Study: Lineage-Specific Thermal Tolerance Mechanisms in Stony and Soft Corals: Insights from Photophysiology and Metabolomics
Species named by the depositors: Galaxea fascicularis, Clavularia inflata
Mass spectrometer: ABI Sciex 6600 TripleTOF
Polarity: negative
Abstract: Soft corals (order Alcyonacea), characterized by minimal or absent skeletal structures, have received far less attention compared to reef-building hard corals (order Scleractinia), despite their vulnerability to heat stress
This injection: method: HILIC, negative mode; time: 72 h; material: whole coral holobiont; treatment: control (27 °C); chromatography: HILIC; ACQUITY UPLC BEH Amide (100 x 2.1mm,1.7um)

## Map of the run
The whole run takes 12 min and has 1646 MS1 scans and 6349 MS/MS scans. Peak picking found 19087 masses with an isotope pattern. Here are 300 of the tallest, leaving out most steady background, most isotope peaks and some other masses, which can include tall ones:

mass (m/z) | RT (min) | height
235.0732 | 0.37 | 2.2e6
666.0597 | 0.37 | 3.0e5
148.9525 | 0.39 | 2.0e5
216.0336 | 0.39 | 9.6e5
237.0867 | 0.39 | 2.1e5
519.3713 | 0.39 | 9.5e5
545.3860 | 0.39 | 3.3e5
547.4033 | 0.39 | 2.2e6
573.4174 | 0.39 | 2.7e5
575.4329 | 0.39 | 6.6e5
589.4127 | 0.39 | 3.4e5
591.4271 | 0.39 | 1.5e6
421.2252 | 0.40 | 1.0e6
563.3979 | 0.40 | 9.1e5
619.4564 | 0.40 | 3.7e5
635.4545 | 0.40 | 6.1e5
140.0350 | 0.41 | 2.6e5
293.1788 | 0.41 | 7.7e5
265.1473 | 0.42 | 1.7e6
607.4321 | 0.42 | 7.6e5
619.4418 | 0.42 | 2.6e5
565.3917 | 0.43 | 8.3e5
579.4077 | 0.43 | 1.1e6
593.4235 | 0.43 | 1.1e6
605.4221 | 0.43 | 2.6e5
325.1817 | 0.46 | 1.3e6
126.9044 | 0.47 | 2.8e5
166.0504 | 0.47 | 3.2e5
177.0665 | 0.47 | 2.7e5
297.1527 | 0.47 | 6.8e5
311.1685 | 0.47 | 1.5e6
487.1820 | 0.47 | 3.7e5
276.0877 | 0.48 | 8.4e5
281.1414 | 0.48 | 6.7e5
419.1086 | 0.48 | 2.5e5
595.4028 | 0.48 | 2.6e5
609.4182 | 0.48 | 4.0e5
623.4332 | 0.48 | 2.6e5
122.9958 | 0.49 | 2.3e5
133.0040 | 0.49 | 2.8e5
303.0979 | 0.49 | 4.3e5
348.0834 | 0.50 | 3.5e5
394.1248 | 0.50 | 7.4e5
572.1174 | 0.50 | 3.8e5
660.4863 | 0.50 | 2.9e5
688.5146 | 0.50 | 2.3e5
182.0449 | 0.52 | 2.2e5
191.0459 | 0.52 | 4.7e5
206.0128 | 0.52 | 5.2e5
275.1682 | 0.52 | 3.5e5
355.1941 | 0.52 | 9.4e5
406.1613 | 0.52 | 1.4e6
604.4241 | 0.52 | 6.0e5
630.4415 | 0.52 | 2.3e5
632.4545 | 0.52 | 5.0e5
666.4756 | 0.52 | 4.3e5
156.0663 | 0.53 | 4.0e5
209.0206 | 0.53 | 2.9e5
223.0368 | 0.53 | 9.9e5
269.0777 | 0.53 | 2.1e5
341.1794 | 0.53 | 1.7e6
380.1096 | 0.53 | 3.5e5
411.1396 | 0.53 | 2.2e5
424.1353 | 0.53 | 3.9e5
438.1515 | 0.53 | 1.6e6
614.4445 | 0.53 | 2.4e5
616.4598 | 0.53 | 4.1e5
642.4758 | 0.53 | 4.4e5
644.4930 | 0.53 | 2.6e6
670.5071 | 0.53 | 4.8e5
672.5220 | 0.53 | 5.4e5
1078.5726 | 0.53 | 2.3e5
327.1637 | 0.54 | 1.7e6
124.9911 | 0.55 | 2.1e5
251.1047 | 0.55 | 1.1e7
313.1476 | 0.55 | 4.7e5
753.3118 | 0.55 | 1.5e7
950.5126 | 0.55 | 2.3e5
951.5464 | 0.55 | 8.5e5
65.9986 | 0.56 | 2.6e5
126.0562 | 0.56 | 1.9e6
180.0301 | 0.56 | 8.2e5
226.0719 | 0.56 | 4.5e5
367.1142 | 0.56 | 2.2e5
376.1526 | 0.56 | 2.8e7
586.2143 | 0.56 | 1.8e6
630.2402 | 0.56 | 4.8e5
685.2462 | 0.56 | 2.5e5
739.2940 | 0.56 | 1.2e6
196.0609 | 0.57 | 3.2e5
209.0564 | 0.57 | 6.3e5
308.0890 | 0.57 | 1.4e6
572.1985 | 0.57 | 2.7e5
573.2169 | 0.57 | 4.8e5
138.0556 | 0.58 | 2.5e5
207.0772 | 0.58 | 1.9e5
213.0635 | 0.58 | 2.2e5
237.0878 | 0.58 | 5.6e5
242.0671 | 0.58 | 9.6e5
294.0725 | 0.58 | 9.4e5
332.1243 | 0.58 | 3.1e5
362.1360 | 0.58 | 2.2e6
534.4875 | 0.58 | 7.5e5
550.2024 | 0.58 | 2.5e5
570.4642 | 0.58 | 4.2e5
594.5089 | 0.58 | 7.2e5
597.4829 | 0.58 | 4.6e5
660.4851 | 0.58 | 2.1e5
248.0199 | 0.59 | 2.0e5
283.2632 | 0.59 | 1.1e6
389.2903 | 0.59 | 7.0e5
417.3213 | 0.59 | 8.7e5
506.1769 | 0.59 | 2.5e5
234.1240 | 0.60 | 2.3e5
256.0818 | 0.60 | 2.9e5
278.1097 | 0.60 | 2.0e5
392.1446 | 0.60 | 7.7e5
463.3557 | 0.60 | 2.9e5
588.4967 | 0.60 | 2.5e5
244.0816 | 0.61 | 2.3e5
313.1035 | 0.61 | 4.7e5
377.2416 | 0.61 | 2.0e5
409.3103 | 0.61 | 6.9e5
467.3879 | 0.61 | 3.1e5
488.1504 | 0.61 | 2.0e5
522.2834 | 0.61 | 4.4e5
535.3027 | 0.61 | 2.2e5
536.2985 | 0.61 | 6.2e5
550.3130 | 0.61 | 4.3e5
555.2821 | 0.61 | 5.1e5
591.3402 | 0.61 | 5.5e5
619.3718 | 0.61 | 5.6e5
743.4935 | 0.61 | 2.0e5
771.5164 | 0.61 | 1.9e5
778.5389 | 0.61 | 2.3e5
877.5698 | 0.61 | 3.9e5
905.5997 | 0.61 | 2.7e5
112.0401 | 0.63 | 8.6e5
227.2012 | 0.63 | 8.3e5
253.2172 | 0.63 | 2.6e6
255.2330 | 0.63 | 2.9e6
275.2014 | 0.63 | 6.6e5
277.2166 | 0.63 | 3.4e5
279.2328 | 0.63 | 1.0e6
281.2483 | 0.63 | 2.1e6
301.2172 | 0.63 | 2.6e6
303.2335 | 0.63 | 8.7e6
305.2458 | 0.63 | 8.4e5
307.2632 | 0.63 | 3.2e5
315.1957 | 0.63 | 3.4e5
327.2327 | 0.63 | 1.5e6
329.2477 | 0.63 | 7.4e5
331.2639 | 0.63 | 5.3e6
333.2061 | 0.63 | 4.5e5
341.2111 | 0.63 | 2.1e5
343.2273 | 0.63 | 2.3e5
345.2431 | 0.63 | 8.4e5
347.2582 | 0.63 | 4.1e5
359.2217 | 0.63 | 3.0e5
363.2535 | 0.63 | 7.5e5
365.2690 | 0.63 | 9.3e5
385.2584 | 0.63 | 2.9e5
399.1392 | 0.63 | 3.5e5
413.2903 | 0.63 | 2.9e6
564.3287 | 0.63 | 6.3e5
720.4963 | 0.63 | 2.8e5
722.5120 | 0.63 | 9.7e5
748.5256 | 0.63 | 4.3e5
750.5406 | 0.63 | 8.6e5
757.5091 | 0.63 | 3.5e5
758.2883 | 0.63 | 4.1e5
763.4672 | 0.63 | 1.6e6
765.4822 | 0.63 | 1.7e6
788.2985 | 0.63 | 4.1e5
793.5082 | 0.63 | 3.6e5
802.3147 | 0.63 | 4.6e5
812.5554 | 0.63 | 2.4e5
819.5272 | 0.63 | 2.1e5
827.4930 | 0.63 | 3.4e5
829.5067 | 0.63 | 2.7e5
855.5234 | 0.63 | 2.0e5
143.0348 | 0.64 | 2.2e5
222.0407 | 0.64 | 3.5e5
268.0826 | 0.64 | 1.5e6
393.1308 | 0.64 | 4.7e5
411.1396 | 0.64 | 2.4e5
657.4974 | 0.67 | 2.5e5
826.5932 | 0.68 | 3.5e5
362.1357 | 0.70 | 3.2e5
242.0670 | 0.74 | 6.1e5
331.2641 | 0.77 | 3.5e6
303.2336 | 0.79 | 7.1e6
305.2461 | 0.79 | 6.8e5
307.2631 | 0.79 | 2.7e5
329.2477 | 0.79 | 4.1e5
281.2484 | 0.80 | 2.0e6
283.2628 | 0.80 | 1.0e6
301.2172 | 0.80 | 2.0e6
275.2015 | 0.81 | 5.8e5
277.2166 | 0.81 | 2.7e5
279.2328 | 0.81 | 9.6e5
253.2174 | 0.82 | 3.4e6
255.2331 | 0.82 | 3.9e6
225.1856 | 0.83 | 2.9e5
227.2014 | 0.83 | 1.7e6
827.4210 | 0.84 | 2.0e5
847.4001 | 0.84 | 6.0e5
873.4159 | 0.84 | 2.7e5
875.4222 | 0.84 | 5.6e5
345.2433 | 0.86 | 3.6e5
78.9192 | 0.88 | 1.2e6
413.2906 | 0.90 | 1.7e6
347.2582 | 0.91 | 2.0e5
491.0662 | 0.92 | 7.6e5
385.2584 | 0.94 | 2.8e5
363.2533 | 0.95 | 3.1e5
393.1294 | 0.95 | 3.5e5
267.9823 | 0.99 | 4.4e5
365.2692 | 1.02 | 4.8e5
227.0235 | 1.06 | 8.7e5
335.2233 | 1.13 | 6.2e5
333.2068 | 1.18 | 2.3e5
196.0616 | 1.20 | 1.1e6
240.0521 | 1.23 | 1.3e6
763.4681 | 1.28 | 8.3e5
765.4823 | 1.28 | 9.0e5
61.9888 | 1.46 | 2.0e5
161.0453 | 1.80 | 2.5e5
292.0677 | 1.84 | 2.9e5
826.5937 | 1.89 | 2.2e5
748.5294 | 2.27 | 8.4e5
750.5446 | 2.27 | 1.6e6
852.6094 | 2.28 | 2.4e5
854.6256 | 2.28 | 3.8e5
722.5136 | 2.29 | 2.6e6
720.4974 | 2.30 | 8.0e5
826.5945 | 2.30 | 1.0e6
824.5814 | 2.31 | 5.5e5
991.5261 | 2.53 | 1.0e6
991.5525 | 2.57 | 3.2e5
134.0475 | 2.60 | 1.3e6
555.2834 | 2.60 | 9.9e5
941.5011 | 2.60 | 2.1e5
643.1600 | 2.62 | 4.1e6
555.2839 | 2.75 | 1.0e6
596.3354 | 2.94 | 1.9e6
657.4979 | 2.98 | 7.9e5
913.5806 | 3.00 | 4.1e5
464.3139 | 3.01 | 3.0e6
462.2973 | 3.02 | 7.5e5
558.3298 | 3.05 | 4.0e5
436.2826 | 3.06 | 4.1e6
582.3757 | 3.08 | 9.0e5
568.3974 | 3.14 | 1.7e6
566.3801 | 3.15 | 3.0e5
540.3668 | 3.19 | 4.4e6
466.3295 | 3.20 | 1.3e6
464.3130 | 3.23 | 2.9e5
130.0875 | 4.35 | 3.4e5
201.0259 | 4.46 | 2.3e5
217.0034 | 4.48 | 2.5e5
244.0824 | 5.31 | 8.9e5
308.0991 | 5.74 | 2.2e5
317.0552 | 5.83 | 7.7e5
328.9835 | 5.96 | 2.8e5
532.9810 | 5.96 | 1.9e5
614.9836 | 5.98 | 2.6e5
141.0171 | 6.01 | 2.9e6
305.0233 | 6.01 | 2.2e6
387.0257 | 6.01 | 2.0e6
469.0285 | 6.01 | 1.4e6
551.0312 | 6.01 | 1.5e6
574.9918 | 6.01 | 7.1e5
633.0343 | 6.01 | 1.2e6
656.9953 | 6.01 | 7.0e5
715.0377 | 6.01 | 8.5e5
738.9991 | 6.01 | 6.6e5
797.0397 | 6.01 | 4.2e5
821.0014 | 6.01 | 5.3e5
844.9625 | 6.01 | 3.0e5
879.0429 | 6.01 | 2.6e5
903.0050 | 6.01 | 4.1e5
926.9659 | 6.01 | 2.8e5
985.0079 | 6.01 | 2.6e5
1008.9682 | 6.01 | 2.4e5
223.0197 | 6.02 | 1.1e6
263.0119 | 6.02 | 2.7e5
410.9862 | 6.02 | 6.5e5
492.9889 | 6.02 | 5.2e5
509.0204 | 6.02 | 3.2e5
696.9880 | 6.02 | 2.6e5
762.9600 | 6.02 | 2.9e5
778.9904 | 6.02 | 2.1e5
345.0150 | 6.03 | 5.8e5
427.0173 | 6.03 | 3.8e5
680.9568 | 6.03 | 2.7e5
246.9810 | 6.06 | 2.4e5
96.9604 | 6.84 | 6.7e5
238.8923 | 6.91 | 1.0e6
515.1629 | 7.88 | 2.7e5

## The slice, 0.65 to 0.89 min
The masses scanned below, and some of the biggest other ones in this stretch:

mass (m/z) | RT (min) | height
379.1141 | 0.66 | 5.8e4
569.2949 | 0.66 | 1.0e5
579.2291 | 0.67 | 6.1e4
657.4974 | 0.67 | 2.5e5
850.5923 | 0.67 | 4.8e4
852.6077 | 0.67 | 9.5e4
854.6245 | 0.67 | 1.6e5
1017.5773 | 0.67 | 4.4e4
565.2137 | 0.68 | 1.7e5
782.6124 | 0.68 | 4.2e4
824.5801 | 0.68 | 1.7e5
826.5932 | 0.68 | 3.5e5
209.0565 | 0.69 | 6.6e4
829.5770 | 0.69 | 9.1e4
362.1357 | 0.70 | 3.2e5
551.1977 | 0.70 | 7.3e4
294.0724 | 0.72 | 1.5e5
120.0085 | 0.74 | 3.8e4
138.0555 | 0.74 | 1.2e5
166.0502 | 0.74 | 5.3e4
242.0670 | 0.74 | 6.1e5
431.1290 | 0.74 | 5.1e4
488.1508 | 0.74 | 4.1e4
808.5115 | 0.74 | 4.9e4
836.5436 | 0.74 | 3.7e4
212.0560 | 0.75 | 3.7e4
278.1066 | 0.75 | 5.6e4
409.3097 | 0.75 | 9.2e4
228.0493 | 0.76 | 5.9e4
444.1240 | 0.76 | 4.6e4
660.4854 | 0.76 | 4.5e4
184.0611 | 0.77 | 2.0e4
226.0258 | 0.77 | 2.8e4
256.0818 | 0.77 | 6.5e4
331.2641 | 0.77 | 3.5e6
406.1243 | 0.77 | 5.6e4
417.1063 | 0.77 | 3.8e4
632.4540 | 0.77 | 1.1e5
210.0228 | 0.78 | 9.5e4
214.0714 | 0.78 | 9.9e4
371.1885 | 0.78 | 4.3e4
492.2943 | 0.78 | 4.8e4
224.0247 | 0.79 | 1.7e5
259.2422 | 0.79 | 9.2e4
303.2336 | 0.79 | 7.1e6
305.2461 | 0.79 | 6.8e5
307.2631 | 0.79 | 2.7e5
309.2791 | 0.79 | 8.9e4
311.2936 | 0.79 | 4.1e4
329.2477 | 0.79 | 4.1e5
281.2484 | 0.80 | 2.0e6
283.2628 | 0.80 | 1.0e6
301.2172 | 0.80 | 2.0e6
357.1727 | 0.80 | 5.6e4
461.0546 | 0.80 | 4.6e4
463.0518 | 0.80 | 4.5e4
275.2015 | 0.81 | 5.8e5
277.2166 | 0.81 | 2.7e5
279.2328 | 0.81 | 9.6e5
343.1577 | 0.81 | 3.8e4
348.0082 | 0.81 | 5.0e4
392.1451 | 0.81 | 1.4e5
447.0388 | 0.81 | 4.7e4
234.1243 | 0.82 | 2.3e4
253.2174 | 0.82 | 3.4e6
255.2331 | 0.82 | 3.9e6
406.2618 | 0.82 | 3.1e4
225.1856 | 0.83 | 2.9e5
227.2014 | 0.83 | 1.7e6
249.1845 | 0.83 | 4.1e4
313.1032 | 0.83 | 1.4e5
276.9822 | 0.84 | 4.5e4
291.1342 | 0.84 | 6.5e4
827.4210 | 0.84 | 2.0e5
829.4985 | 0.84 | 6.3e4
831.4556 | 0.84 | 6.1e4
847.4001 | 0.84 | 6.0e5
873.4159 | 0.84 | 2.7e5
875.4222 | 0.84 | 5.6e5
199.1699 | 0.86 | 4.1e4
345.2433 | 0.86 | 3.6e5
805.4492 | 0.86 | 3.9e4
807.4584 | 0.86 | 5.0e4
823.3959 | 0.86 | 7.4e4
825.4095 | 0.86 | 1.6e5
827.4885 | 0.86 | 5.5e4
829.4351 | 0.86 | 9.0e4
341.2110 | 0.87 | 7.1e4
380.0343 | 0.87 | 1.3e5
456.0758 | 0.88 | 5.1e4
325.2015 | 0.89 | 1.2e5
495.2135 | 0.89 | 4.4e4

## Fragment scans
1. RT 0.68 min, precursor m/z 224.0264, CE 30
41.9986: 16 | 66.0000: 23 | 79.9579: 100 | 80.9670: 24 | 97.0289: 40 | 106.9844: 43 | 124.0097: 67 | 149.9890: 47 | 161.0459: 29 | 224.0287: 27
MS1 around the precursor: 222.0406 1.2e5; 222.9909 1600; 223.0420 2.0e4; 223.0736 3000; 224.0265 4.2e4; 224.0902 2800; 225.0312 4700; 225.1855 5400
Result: Unassigned.

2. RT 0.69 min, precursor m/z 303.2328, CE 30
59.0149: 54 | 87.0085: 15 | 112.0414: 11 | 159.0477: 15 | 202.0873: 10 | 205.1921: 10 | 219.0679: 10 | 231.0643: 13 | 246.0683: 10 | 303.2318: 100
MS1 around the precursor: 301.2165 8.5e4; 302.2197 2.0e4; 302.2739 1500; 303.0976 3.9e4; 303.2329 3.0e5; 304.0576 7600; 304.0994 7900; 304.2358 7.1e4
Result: Ion formula C20H31O2-; adduct and structure open. This scan alone may not settle the call.

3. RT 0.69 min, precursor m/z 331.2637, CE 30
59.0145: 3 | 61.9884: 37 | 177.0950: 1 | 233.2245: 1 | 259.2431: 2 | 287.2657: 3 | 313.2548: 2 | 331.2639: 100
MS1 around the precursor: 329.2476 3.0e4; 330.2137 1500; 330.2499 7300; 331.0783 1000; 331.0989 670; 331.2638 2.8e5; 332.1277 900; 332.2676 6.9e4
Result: Ion formula C22H35O2-; adduct and structure open. This scan alone may not settle the call.

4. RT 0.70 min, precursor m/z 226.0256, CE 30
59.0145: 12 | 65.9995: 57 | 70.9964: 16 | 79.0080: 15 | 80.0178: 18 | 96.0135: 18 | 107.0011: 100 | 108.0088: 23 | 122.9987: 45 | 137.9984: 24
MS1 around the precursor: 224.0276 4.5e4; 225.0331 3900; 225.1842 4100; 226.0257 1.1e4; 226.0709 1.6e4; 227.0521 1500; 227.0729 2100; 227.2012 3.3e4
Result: By mass alone: 59.0145 C2H3O2-. The spectrum may be mixed.

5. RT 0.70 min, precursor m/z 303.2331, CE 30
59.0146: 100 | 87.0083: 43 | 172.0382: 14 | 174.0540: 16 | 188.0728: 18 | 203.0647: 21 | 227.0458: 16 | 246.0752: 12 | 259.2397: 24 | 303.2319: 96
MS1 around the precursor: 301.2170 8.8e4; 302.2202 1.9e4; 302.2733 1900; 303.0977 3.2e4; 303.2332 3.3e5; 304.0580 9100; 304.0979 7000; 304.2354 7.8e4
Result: Tentative composition C20H31O2-. Possibly formed in the source.

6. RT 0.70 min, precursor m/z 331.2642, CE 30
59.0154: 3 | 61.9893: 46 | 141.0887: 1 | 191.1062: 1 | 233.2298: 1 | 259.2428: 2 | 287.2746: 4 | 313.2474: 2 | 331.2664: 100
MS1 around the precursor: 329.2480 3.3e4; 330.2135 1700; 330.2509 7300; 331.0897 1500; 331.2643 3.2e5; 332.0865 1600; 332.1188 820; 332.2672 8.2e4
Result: Ion formula C22H35O2-; adduct and structure open. This scan alone may not settle the call.

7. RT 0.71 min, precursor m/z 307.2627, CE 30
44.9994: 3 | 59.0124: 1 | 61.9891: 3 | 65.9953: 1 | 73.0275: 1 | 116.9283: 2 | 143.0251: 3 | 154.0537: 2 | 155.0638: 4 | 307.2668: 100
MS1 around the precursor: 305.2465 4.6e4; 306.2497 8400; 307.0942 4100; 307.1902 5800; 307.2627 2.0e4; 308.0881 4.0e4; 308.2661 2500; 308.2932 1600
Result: By mass alone: 59.0124 C2H3O2-.

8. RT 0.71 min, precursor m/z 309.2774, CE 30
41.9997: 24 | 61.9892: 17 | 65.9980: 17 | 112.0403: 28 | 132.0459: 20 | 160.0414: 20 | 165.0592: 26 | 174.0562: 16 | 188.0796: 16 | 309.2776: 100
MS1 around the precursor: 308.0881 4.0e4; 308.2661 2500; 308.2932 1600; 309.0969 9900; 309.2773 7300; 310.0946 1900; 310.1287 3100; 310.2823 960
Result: Not annotated. The spectrum may be mixed.

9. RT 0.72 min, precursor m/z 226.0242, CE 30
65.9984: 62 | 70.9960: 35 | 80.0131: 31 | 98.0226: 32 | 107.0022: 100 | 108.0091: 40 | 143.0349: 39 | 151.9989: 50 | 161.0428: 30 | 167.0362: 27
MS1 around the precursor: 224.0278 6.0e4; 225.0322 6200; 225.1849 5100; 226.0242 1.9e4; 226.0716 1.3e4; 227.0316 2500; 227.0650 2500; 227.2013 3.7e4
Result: No confident match or formula.

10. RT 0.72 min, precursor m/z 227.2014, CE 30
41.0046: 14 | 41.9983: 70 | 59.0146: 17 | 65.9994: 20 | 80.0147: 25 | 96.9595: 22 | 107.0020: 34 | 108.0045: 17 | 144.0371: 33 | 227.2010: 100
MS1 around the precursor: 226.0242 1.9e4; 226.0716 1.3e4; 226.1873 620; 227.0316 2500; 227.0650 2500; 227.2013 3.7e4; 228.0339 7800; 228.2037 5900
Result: Tentative composition C14H27O2-. Some main peaks are unassigned, so the spectrum may be mixed.

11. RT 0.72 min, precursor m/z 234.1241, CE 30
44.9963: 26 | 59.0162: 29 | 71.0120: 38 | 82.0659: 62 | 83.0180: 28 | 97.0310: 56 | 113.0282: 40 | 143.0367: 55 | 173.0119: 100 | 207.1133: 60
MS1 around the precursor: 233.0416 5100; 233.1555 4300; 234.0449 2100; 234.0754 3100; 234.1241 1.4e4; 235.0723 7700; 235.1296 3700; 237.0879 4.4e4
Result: Ion C12H16N3O2-, likely [M-H]- of C12H17N3O2; structure open. This scan alone may not settle the call.
Peak assignments: 82.0659: C5H8N-; 207.1133: C11H15N2O2- (loss of HCN)

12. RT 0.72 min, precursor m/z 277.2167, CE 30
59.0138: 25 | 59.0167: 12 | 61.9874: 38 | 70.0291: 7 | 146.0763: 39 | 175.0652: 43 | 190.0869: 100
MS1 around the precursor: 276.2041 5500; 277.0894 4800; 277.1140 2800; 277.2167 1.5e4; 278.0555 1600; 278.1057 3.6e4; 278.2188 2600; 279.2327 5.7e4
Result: Ion formula C18H29O2-; adduct and structure open. This scan alone may not settle the call. Some main peaks are unassigned, so the spectrum may be mixed.

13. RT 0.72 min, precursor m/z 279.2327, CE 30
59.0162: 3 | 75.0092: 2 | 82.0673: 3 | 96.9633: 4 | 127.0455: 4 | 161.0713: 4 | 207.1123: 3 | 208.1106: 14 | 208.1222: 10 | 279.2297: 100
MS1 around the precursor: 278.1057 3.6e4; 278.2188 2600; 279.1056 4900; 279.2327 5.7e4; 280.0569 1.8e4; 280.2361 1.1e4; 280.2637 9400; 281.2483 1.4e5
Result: Tentative composition C18H31O2-. This scan alone may not settle the call.

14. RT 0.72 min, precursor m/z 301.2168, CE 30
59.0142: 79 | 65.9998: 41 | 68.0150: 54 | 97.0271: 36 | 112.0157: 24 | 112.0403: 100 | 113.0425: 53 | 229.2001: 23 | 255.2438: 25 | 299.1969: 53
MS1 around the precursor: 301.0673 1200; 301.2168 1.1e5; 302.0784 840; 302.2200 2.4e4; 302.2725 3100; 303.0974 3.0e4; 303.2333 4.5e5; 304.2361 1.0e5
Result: Tentative composition C20H29O2-. Some main peaks are unassigned, so the spectrum may be mixed.

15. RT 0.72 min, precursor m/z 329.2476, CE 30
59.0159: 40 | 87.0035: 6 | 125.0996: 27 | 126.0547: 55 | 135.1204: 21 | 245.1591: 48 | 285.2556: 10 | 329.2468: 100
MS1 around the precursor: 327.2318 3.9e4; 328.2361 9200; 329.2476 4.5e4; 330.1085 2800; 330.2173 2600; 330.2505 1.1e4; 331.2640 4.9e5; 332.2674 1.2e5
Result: Tentative composition C22H33O2-. Some main peaks are unassigned, so the spectrum may be mixed.

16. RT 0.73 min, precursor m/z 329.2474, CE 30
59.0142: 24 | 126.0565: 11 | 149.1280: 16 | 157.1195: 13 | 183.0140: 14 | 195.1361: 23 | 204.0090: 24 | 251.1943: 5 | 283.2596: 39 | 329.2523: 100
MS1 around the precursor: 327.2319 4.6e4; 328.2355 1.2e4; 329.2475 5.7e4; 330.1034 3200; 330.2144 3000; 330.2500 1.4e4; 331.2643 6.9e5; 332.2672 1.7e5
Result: By mass alone: 59.0142 C2H3O2-.

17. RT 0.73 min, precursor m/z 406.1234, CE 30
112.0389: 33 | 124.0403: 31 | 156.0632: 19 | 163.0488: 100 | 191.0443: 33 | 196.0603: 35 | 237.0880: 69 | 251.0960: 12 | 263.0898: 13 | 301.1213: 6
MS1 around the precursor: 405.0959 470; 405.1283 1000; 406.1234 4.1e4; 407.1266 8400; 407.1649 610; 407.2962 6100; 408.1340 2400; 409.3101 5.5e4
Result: Tentative formulas, best first: C18H20N3O8-, score 0.30.

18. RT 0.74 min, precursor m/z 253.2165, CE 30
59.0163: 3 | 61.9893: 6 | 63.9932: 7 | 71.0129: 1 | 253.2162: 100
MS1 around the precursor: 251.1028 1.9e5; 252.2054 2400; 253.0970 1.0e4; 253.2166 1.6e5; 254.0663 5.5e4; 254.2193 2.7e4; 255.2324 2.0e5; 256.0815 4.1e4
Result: Tentative composition C16H29O2-.

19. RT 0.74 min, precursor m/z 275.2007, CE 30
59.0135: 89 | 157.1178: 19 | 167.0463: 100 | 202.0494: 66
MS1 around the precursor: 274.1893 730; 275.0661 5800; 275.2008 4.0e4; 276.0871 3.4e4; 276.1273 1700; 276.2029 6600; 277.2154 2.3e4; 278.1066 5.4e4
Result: Ion formula C16H28NaO2-; adduct and structure open. Another ion of the same compound would help confirm this. Some main peaks are unassigned, so the spectrum may be mixed.

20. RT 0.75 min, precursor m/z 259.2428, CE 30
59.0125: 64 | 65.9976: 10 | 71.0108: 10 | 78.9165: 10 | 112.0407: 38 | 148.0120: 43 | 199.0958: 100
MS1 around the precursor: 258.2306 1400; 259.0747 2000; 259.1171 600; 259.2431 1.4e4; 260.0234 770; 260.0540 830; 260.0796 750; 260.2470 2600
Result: By mass alone: 59.0125 C2H3O2-.

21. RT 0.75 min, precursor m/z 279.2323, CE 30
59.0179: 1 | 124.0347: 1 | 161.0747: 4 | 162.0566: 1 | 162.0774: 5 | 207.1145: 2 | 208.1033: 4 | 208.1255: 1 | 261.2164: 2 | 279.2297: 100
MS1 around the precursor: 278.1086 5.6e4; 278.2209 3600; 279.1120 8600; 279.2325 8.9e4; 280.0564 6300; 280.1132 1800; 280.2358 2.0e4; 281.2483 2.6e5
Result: Tentative composition C18H31O2-. This scan alone may not settle the call.

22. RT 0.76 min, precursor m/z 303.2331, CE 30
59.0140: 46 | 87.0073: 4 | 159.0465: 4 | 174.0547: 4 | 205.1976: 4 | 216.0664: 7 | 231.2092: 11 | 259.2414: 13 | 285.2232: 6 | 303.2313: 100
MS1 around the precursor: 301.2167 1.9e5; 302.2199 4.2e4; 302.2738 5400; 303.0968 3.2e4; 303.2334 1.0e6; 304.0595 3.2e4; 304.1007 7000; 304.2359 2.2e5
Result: Ion C20H31O2-, likely [M-H]- of C20H32O2; structure open. Class: Fatty Acyls.
Peak assignments: 59.0140: C2H3O2-; 205.1976: C15H25- (loss of C5H6O2); 231.2092: C17H27- (loss of C3H4O2); 259.2414: C19H31- (loss of CO2); 285.2232: C20H29O- (loss of H2O); 303.2313: C20H31O2- (precursor)

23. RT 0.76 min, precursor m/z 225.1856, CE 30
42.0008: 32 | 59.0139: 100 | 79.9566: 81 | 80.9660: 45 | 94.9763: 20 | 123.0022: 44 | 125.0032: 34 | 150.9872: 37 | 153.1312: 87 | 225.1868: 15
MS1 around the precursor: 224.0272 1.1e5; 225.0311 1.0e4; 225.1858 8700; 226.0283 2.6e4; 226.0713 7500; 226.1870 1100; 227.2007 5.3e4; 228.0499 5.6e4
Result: Tentative composition C14H25O2-. Some main peaks are unassigned, so the spectrum may be mixed. The spectrum may be mixed.

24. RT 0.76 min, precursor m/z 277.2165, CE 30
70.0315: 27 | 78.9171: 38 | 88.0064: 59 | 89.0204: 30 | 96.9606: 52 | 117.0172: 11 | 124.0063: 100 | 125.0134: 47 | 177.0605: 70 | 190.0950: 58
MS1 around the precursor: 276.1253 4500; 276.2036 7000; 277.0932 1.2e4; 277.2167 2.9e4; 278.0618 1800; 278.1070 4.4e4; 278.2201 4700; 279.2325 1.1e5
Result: Ion formula C18H29O2-; adduct and structure open. This scan alone may not settle the call. Some main peaks are unassigned, so the spectrum may be mixed.

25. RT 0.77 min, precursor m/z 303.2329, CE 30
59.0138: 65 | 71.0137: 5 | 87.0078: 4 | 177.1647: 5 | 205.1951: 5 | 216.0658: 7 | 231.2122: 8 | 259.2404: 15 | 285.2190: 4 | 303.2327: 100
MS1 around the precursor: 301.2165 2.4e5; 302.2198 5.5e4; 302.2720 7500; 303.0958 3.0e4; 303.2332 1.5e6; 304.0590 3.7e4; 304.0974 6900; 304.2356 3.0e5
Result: Ion C20H31O2-, likely [M-H]- of C20H32O2; structure open. Class: Fatty Acyls.
Peak assignments: 59.0138: C2H3O2-; 71.0137: C3H3O2-; 177.1647: C13H21-; 205.1951: C15H25- (loss of C5H6O2); 231.2122: C17H27- (loss of C3H4O2); 259.2404: C19H31- (loss of CO2); 285.2190: C20H29O- (loss of H2O); 303.2327: C20H31O2- (precursor)

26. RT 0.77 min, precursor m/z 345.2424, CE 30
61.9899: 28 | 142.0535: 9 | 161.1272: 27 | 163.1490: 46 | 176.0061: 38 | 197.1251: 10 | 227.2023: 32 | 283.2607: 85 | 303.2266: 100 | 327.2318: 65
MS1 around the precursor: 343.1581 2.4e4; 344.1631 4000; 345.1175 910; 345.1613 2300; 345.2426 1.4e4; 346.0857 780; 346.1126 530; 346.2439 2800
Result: Tentative composition C22H33O3-.

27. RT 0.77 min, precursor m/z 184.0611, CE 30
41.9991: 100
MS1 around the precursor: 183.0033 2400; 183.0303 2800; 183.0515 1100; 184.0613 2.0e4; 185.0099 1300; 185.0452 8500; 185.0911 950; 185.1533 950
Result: Tentative composition C8H10NO4-.
Peak assignments: 41.9991: CNO-

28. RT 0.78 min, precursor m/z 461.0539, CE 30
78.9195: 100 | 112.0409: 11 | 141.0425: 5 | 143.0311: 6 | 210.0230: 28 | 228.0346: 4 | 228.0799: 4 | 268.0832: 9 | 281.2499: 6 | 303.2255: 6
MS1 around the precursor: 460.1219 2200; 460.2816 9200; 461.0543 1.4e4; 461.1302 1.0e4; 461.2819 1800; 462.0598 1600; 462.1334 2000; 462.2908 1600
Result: Reads as inorganic or metal-containing ion.

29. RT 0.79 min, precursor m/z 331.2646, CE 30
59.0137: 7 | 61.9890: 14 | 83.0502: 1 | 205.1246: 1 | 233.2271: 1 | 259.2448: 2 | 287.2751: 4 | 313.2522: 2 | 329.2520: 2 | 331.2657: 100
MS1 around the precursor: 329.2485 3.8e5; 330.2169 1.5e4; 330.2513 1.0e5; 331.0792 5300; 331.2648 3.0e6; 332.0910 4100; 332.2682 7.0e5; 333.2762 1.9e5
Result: Ion formula C22H35O2-; adduct and structure open.

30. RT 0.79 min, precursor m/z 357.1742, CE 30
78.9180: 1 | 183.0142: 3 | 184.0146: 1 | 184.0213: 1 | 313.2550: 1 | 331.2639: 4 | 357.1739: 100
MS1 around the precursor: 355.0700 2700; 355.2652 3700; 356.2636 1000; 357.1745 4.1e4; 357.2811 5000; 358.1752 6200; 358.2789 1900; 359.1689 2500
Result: Tentative composition C19H22FN4O2-. This scan alone may not settle the call.

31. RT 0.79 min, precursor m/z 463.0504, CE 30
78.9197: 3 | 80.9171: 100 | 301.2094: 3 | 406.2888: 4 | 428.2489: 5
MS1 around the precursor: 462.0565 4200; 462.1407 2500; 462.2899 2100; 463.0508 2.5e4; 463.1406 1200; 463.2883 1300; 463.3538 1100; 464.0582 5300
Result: Reads as inorganic or metal-containing ion.

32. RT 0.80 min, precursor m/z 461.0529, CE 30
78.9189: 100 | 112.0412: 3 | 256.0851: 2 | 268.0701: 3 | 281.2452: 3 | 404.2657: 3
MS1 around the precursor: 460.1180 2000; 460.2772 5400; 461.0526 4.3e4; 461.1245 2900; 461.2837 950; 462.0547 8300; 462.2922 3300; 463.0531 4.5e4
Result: Reads as inorganic or metal-containing ion.

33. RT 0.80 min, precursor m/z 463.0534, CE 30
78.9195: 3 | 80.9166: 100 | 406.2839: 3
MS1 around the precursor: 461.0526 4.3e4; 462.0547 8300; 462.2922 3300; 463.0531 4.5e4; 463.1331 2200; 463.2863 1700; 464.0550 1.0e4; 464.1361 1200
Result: Reads as inorganic or metal-containing ion.

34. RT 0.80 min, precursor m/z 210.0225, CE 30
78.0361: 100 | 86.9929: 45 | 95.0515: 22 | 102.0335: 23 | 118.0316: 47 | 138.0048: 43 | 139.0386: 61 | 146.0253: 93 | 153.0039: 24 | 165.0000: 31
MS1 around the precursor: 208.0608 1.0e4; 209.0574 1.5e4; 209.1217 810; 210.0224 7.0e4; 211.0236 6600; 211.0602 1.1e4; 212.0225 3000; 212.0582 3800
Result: Tentative composition C9H8NO3S-.
Peak assignments: 78.0361: C5H4N-; 95.0515: C6H7O-; 102.0335: C7H4N-; 139.0386: C7H7O3- (loss of C2HNS); 165.0000: C8H5O2S- (loss of CH3NO)

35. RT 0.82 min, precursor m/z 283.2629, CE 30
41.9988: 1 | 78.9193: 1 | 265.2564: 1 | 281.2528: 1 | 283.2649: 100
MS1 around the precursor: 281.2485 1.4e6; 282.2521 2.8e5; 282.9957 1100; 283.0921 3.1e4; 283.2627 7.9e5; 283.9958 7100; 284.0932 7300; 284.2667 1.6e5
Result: Ion formula C18H35O2-; adduct and structure open. This scan alone may not settle the call.

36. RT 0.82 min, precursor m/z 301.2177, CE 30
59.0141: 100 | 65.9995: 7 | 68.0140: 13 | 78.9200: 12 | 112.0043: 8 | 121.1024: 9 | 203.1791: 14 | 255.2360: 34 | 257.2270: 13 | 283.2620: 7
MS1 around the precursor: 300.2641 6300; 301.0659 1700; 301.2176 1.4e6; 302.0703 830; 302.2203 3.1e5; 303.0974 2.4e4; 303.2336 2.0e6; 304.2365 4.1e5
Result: Ion C20H29O2-, likely [M-H]- of C20H30O2; structure open. This scan alone may not settle the call.
Peak assignments: 59.0141: C2H3O2-; 121.1024: C9H13-; 203.1791: C15H23- (loss of C5H6O2); 257.2270: C19H29- (loss of CO2)

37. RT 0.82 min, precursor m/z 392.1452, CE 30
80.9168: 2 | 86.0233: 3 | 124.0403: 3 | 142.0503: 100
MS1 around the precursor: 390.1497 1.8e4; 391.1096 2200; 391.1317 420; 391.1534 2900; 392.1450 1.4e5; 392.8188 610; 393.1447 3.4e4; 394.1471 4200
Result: Tentative formulas, best first: C18H22N3O7-, score 0.63; C16H27NO8P-, score 0.12. Top candidate: [M-H]- of C18H23N3O7.

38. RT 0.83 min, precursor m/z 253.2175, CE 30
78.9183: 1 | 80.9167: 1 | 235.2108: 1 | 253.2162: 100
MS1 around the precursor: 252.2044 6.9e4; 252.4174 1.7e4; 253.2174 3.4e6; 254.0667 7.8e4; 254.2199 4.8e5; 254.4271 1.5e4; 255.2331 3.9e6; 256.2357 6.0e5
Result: Tentative composition C16H29O2-.

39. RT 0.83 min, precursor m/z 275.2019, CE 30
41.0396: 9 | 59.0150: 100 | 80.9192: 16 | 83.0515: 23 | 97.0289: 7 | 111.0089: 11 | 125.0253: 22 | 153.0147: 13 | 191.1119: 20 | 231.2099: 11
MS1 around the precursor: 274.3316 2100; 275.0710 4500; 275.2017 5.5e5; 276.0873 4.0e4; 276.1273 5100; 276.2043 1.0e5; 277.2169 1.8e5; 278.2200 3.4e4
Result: Tentative composition C18H27O2-.
Peak assignments: 41.0396: C3H5-; 59.0150: C2H3O2-; 83.0515: C5H7O-; 97.0289: C5H5O2-; 231.2099: C17H27- (loss of CO2)

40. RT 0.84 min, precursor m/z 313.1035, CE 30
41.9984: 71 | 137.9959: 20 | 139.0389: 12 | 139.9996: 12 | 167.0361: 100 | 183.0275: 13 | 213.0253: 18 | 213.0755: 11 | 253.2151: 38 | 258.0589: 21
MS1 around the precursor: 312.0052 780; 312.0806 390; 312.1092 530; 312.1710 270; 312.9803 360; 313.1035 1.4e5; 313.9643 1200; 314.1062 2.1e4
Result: Tentative composition C13H17N2O7-.
Peak assignments: 41.9984: CNO-; 139.0389: C7H7O3-; 167.0361: C8H7O4-; 213.0755: C10H13O5-; 258.0589: C10H12NO7- (loss of C3H5N)

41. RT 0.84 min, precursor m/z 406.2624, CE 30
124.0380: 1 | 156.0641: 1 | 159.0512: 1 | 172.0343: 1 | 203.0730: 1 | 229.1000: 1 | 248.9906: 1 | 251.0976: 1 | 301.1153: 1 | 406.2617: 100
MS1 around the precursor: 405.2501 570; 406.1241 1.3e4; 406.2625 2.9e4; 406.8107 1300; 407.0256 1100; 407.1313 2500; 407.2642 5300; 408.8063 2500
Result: Ion formula C20H40NO5S-; adduct and structure open. This scan alone may not settle the call.

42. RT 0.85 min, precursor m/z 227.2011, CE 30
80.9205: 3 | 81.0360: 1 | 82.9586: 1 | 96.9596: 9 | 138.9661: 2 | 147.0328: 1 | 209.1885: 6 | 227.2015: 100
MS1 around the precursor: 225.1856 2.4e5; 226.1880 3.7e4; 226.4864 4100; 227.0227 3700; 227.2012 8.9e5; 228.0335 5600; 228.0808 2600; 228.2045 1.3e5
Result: Ion C14H27O2-, likely [M-H]- of C14H28O2; structure open.

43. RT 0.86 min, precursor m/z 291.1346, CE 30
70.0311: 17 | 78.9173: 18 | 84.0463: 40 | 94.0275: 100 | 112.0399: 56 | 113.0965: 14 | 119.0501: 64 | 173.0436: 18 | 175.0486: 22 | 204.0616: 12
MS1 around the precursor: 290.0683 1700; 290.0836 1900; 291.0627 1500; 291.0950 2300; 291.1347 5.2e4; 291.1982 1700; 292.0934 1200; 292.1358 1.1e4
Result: By mass alone: 84.0463 C4H6NO-, 70.0311 C3H4NO-.

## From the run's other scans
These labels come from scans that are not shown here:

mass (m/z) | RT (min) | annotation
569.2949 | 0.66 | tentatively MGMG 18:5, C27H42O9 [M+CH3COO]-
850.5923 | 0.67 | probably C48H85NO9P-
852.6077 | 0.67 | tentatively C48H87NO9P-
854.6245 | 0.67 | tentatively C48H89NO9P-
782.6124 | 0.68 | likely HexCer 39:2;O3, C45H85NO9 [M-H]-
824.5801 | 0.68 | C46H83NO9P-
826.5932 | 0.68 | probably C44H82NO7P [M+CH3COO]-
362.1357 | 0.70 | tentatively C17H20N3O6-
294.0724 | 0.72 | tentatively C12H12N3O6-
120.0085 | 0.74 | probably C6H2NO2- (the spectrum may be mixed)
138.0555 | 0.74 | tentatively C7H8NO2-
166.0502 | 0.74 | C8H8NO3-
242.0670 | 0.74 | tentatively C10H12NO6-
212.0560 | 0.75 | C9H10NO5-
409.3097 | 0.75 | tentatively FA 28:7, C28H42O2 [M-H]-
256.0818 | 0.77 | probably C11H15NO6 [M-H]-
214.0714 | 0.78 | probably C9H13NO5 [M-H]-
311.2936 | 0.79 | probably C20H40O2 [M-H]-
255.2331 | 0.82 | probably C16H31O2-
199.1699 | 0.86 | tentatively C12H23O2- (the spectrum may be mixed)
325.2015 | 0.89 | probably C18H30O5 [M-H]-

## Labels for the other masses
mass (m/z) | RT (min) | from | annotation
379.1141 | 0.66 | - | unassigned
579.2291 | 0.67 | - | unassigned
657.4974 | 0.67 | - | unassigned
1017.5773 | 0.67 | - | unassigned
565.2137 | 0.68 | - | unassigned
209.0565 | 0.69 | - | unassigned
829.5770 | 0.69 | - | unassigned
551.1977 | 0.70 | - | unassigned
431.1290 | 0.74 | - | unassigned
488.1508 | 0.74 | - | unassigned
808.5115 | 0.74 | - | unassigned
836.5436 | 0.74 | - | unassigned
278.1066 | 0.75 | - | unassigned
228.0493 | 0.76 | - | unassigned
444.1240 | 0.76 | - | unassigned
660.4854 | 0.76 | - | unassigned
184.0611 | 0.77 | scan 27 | tentatively C8H10NO4-
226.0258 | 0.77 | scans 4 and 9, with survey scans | probably an isotope peak of 224.0247
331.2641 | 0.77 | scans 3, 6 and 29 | probably C22H35O2-
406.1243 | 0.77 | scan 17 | unassigned
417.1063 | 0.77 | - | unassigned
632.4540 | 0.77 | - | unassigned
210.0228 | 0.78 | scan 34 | tentatively C9H8NO3S-
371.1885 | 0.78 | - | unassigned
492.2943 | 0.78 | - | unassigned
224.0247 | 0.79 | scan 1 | unassigned
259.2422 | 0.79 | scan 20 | unassigned
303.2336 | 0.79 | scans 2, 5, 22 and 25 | probably C20H32O2 [M-H]-
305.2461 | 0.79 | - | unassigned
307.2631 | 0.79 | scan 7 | unassigned
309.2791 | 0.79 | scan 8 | unassigned
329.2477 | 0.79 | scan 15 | tentatively C22H33O2- (the spectrum may be mixed)
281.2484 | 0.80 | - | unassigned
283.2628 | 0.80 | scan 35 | probably C18H35O2-
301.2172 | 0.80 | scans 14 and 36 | probably C20H30O2 [M-H]-
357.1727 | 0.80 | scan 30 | tentatively C19H22FN4O2-
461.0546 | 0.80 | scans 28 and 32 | probably an inorganic or metal-containing ion
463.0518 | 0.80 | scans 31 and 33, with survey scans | probably an isotope peak of 461.0546
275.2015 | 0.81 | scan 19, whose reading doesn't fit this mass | unassigned
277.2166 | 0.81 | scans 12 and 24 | probably C18H29O2- (the spectrum may be mixed)
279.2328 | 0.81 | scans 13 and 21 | tentatively C18H31O2-
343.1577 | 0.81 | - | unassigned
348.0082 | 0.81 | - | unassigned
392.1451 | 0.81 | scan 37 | unassigned
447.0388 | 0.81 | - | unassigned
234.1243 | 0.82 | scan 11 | probably C12H17N3O2 [M-H]-
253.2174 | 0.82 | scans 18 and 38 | tentatively C16H29O2-
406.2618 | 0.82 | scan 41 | probably C20H40NO5S-
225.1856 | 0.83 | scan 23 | tentatively C14H25O2- (the spectrum may be mixed)
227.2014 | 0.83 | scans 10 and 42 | probably C14H28O2 [M-H]-
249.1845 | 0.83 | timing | probably [M+Na-2H]- of the molecule that gives 227.2014 (C14H28O2)
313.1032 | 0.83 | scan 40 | tentatively C13H17N2O7-
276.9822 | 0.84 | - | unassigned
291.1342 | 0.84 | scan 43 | unassigned
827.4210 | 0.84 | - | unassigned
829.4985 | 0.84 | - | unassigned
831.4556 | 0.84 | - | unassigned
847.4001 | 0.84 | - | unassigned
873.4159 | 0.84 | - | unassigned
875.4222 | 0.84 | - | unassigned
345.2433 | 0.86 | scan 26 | tentatively C22H33O3-
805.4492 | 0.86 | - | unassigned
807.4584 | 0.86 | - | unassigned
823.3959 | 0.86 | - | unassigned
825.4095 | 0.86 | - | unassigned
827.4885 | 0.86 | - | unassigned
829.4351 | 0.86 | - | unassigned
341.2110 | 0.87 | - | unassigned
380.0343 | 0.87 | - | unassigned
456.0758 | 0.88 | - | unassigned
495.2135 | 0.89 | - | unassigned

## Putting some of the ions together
- At 0.83 min, 2 masses probably come from one molecule, C14H28O2: 227.2014 [M-H]- and 249.1845 [M+Na-2H]-.